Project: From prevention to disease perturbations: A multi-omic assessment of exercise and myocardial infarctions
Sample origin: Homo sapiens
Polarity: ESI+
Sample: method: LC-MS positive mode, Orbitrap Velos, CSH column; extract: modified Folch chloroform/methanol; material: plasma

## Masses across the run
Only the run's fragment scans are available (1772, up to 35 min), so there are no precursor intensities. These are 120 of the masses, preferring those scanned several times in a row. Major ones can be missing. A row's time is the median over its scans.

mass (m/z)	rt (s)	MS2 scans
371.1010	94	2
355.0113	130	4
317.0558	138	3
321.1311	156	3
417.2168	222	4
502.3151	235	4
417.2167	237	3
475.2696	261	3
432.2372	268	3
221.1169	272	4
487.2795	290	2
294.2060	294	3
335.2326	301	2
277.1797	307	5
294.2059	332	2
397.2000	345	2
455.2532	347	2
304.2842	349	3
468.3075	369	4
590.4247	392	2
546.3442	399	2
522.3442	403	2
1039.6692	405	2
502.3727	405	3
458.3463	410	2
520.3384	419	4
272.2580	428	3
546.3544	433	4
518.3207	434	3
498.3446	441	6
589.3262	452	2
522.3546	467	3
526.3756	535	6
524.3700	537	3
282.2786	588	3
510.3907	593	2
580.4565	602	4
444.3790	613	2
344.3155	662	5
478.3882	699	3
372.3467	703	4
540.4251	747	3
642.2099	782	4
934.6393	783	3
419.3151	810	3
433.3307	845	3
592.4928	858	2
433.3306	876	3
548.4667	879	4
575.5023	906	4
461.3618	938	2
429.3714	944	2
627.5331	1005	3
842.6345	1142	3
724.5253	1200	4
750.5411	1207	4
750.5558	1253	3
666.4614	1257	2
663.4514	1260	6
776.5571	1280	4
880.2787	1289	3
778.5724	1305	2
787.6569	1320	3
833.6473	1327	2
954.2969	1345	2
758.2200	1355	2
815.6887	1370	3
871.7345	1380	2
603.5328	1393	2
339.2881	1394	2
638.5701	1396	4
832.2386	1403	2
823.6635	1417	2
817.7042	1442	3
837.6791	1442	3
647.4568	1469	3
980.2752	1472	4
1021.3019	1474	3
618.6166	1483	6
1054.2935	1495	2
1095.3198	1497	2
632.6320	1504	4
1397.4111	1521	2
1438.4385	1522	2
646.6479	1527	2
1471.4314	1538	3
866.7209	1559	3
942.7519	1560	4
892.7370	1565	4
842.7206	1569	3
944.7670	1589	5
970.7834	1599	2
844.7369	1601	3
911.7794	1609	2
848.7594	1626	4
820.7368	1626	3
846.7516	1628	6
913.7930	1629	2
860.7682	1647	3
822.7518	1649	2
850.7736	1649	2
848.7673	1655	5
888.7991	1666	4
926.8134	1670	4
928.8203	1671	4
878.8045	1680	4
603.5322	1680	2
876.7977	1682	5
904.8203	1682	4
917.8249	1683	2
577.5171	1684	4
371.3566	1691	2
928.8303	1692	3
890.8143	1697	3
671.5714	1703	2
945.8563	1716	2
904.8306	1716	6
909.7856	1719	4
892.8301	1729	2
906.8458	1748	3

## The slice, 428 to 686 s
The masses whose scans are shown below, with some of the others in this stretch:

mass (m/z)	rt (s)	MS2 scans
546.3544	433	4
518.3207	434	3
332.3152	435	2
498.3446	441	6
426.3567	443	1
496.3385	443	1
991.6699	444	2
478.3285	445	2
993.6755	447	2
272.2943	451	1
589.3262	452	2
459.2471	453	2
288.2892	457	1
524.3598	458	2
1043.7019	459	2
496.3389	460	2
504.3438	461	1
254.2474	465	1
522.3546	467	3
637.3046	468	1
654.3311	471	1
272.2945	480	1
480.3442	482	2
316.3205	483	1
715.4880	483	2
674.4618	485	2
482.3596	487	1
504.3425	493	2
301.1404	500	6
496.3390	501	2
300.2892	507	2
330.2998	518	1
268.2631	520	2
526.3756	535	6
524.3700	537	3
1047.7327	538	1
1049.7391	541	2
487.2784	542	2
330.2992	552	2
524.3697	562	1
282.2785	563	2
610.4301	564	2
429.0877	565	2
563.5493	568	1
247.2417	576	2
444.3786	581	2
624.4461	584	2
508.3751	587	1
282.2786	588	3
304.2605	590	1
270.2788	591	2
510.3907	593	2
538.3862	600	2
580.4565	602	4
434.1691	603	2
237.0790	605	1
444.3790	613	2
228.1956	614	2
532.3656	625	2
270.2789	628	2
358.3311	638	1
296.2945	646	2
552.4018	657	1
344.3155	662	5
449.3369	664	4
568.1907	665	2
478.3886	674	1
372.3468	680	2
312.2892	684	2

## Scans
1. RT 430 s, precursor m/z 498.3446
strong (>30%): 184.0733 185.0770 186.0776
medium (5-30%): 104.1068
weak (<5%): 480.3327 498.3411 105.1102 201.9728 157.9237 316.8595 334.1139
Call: Ion formula probably C24H51NO7P+. What was isolated is the M+2 isotope of that ion.

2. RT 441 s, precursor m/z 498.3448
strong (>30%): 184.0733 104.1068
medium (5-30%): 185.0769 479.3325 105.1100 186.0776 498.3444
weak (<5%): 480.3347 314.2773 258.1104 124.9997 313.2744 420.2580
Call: Ion formula C24H51NO7P+; adduct and structure open. Class: Glycerophospholipids. What was isolated is the M+2 isotope of that ion.

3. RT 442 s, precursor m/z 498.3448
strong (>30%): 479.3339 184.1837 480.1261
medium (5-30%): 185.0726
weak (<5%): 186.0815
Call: Ion formula C24H51NO7P+; adduct and structure open. What was isolated is the M+2 isotope of that ion.

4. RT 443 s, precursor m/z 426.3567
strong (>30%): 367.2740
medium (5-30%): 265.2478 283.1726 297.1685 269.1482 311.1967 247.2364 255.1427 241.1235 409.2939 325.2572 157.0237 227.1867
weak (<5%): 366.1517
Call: Ion formula probably C25H48NO4+.

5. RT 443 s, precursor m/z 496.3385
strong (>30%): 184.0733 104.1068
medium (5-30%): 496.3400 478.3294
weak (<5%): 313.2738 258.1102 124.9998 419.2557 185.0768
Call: [M+H]+ of LPC 16:0, C24H50NO7P (rule-based lipid annotation).
Peaks:
- 496.3400: precursor
- 478.3294: C24H49NO6P+
- 313.2738: C19H37O3+
- 184.0733: C5H15NO4P+
- 104.1068: C5H14NO+

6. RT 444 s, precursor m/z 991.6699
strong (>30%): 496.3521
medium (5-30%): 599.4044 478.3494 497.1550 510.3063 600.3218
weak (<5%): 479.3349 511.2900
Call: Elutes with scan 5, and together they fit one molecule, C24H50NO7P, as [M+H]+ there and [2M+H]+ here. So this ion is probably C48H101N2O14P2+.
Peaks:
- 599.4044: C28H60N2O9P+

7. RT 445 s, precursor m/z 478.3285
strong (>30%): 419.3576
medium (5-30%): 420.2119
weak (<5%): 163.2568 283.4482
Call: Ion formula C24H49NO6P+; adduct and structure open. This scan alone may not settle the call.

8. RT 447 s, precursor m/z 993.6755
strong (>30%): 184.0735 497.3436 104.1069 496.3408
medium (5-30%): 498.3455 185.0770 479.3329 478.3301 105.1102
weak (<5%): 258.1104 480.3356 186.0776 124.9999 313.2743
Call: Ion formula probably C48H101N2O14P2+. What was isolated is the M+2 isotope of that ion.

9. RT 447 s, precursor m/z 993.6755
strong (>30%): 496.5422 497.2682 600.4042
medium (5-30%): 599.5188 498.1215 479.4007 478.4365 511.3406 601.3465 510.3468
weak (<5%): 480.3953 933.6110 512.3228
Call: Ion formula probably C48H101N2O14P2+. What was isolated is the M+2 isotope of that ion.

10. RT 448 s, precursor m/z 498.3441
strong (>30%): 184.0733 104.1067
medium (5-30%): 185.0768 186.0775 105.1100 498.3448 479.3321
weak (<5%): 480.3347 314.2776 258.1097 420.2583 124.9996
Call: Ion formula probably C24H51NO7P+. What was isolated is the M+2 isotope of that ion.

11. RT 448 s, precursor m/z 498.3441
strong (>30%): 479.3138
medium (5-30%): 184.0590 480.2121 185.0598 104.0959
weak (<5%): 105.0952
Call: Ion formula probably C24H51NO7P+. What was isolated is the M+2 isotope of that ion.

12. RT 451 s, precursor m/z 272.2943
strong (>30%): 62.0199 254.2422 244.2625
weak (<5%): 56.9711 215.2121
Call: Ion formula probably C17H38NO+.

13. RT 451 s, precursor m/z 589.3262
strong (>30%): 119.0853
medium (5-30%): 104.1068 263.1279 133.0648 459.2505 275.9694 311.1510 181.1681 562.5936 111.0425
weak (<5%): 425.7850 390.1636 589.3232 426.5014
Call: Fragments with one fitting formula: 119.0853 C9H11+, 104.1068 C5H14NO+.

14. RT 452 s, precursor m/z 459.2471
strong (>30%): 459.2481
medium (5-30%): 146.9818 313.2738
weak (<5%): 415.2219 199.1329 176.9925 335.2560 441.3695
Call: [M+Na]+ of C21H41O7P; a weak lead is C=COP(=O)(O)OCC(O)COC(=O)CCCCCCCCCCCCCCC or something close to it. Class: Glycerophospholipids.
Peaks:
- 459.2481: precursor
- 415.2219: C19H37NaO6P+
- 313.2738: C19H37O3+
- 199.1329: C11H19O3+
- 146.9818: C2H5NaO4P+
Structure candidates for C21H41O7P [M+Na]+, most likely first:
- C=COP(=O)(O)OCC(O)COC(=O)CCCCCCCCCCCCCCC: 0.25
- CCCCCCCCCCCCCCCC(=O)OCC(O)COP1(=O)OCCO1 (in silico): 0.10
- not listed: 0.65

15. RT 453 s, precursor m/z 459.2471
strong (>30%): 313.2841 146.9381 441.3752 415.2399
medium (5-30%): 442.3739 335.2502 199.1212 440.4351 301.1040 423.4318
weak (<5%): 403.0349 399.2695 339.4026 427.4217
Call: Ion formula probably C21H41NaO7P+. This scan alone may not settle the call. Much of the strong signal is not assigned to this ion.

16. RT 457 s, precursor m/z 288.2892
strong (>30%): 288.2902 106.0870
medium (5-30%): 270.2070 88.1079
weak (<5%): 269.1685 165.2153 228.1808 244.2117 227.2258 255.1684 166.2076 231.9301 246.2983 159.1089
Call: Ion formula probably C17H38NO2+.
Peaks:
- 288.2902: precursor
- 106.0870: C4H12NO2+

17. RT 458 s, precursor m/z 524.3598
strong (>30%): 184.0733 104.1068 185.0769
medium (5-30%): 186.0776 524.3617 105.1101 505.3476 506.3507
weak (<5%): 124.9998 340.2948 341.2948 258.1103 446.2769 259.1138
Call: Ion formula C26H53NO7P+; adduct and structure open. Class: Glycerophospholipids. What was isolated is the M+2 isotope of that ion.

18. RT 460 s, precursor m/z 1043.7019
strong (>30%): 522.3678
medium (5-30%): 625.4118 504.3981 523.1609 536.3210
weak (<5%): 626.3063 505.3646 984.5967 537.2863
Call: Ion formula C52H105N2O14P2+; adduct and structure open. This scan alone may not settle the call. Much of the strong signal is not assigned to this ion.

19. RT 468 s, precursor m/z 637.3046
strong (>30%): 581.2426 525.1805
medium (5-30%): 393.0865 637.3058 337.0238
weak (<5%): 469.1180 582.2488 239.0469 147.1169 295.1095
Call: Candidate ion formulas, none certain: C29H49O15+, score 0.89. Top candidate: [M+H]+ of C29H48O15. If C29H49O15+: assigned ions: 581.2426 C25H41O15+, 525.1805 C21H33O15+, 469.1180 C17H25O15+, 393.0865 C11H21O15+. Neutral losses: C4H8 to 581.2426.

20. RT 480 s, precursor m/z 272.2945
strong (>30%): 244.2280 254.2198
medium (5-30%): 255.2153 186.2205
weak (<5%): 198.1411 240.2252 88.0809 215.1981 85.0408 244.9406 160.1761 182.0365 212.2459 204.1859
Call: Ion formula probably C17H38NO+. This scan alone may not settle the call. Much of the strong signal is not assigned to this ion.

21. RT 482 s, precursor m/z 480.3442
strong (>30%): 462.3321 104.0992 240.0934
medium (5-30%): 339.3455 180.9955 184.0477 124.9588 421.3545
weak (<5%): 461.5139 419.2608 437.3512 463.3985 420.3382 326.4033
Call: Ion formula probably C24H51NO6P+. This scan alone may not settle the call.

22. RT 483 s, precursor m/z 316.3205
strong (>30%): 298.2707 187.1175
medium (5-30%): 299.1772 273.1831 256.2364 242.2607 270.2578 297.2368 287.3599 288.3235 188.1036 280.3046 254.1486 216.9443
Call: Ion formula probably C19H42NO2+. Much of the strong signal is not assigned to this ion.

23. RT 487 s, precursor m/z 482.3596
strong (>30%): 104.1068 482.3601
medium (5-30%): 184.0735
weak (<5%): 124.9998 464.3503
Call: Probably LPC O-16:0, C24H52NO6P, as [M+H]+.
Peaks:
- 482.3601: precursor
- 184.0735: C5H15NO4P+
- 124.9998: C2H6O4P+
- 104.1068: C5H14NO+

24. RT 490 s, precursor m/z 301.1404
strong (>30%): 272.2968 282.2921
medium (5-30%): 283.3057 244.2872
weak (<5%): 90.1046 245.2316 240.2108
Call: Ion formula probably C16H22NaO4+. Another ion of the same compound would help confirm this. Much of the strong signal is not assigned to this ion.

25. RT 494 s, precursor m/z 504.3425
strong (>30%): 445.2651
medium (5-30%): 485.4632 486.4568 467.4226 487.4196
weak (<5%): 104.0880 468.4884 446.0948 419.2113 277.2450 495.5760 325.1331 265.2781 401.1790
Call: Ion formula C24H52NNaO6P+; adduct and structure open. This scan alone may not settle the call.

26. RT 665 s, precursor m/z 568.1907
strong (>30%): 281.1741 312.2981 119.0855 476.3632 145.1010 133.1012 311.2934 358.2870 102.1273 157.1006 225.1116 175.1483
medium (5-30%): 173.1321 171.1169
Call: Reads as siloxane background ion. This scan alone may not settle the call.

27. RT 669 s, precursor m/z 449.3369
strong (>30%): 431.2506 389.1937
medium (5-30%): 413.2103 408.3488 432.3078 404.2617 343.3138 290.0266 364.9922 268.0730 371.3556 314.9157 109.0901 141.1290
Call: Ion formula probably C26H45N2O4+. This scan alone may not settle the call. Much of the strong signal is not assigned to this ion.

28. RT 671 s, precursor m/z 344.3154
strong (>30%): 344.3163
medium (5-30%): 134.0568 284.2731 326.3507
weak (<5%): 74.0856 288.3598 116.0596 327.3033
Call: Ion formula C20H42NO3+; adduct and structure open. This scan alone may not settle the call.

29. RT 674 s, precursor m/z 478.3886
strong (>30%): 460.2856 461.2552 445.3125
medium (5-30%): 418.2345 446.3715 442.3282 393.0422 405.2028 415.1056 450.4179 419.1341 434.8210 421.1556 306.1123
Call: Ion formula probably C29H52NO4+. This scan alone may not settle the call. Much of the strong signal is not assigned to this ion.

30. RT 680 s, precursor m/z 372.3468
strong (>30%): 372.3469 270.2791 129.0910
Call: Ion formula C22H46NO3+; adduct and structure open. This scan alone may not settle the call.
Peaks:
- 372.3469: precursor
- 270.2791: C17H36NO+
- 129.0910: C7H13O2+

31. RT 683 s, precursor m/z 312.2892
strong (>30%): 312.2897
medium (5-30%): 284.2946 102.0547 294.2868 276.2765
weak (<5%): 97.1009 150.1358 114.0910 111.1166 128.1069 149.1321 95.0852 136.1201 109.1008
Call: Ion formula probably C19H38NO2+.
Peaks:
- 312.2897: precursor
- 284.2946: C18H38NO+
- 149.1321: C11H17+
- 128.1069: C7H14NO+
- 114.0910: C6H12NO+
- 111.1166: C8H15+
- 109.1008: C8H13+
- 102.0547: C4H8NO2+
- 97.1009: C7H13+
- 95.0852: C7H11+

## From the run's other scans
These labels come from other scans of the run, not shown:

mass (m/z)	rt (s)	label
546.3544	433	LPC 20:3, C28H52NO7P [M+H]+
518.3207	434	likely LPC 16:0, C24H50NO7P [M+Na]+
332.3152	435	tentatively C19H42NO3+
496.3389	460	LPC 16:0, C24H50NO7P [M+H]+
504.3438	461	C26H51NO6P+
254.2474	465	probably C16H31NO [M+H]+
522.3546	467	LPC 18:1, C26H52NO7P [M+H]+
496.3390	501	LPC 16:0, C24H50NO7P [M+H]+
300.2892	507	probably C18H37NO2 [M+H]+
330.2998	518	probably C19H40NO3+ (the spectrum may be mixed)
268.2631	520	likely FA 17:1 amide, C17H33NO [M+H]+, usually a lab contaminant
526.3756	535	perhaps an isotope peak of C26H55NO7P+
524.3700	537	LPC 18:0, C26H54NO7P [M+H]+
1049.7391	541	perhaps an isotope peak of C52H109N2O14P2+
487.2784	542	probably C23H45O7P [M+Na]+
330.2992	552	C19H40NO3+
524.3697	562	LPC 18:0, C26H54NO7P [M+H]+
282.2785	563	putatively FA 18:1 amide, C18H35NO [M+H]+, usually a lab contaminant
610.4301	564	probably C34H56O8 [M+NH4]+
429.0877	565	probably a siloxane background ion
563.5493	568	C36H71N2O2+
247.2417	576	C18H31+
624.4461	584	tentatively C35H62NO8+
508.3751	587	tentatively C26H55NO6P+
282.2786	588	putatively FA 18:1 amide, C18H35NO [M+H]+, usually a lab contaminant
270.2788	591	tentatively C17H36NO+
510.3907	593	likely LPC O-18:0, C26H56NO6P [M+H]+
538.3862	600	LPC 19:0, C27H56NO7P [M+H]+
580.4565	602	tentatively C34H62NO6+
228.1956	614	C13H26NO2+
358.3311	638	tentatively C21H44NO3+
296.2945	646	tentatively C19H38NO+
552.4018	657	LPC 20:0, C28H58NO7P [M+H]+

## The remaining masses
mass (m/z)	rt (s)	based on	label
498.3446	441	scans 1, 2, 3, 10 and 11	perhaps an isotope peak of C24H51NO7P+
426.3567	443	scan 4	tentatively C25H48NO4+
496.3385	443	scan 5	LPC 16:0, C24H50NO7P [M+H]+
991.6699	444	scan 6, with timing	probably [2M+H]+ of the molecule that gives 496.3385 (LPC 16:0)
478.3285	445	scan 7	probably C24H49NO6P+
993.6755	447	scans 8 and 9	perhaps an isotope peak of C48H101N2O14P2+
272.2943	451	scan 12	tentatively C17H38NO+
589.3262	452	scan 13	not assigned
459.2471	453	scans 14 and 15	tentatively C=COP(=O)(O)OCC(O)COC(=O)CCCCCCCCCCCCCCC or an isomer, C21H41O7P [M+Na]+
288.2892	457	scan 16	tentatively C17H38NO2+
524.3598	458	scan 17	perhaps an isotope peak of C26H53NO7P+
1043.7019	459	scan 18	probably C52H105N2O14P2+ (the spectrum may be mixed)
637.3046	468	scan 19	not assigned
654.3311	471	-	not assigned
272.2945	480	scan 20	tentatively C17H38NO+ (the spectrum may be mixed)
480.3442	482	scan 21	tentatively C24H51NO6P+
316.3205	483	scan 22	tentatively C19H42NO2+ (the spectrum may be mixed)
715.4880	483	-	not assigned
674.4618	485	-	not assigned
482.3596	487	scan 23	likely LPC O-16:0, C24H52NO6P [M+H]+
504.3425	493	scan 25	probably C24H52NNaO6P+
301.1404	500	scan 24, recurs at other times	tentatively C16H22NaO4+ (the spectrum may be mixed) (perhaps background, or a peak's tail)
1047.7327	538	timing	probably [2M+H]+ of the molecule that gives 524.3700 (LPC 18:0)
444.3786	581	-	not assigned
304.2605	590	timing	probably [M+Na]+ of the molecule that gives 282.2786 (putatively FA 18:1 amide), usually a lab contaminant
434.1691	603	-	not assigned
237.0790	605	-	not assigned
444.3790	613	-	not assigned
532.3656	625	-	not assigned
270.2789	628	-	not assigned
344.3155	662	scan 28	probably C20H42NO3+
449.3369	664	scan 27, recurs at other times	tentatively C26H45N2O4+ (the spectrum may be mixed) (perhaps background, or a peak's tail)
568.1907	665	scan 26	probably a siloxane background ion
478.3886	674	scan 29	tentatively C29H52NO4+ (the spectrum may be mixed)
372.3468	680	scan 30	probably C22H46NO3+
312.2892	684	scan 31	tentatively C19H38NO2+

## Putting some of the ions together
- At 443 s, 2 masses probably come from one molecule, LPC 16:0 (C24H50NO7P): 496.3385 [M+H]+ and 991.6699 [2M+H]+.
- At 537 s, 2 masses probably come from one molecule, LPC 18:0 (C26H54NO7P): 524.3700 [M+H]+ and 1047.7327 [2M+H]+.
- At 588 s, 2 masses probably come from one molecule, putatively FA 18:1 amide (C18H35NO), usually a lab contaminant: 282.2786 [M+H]+ and 304.2605 [M+Na]+.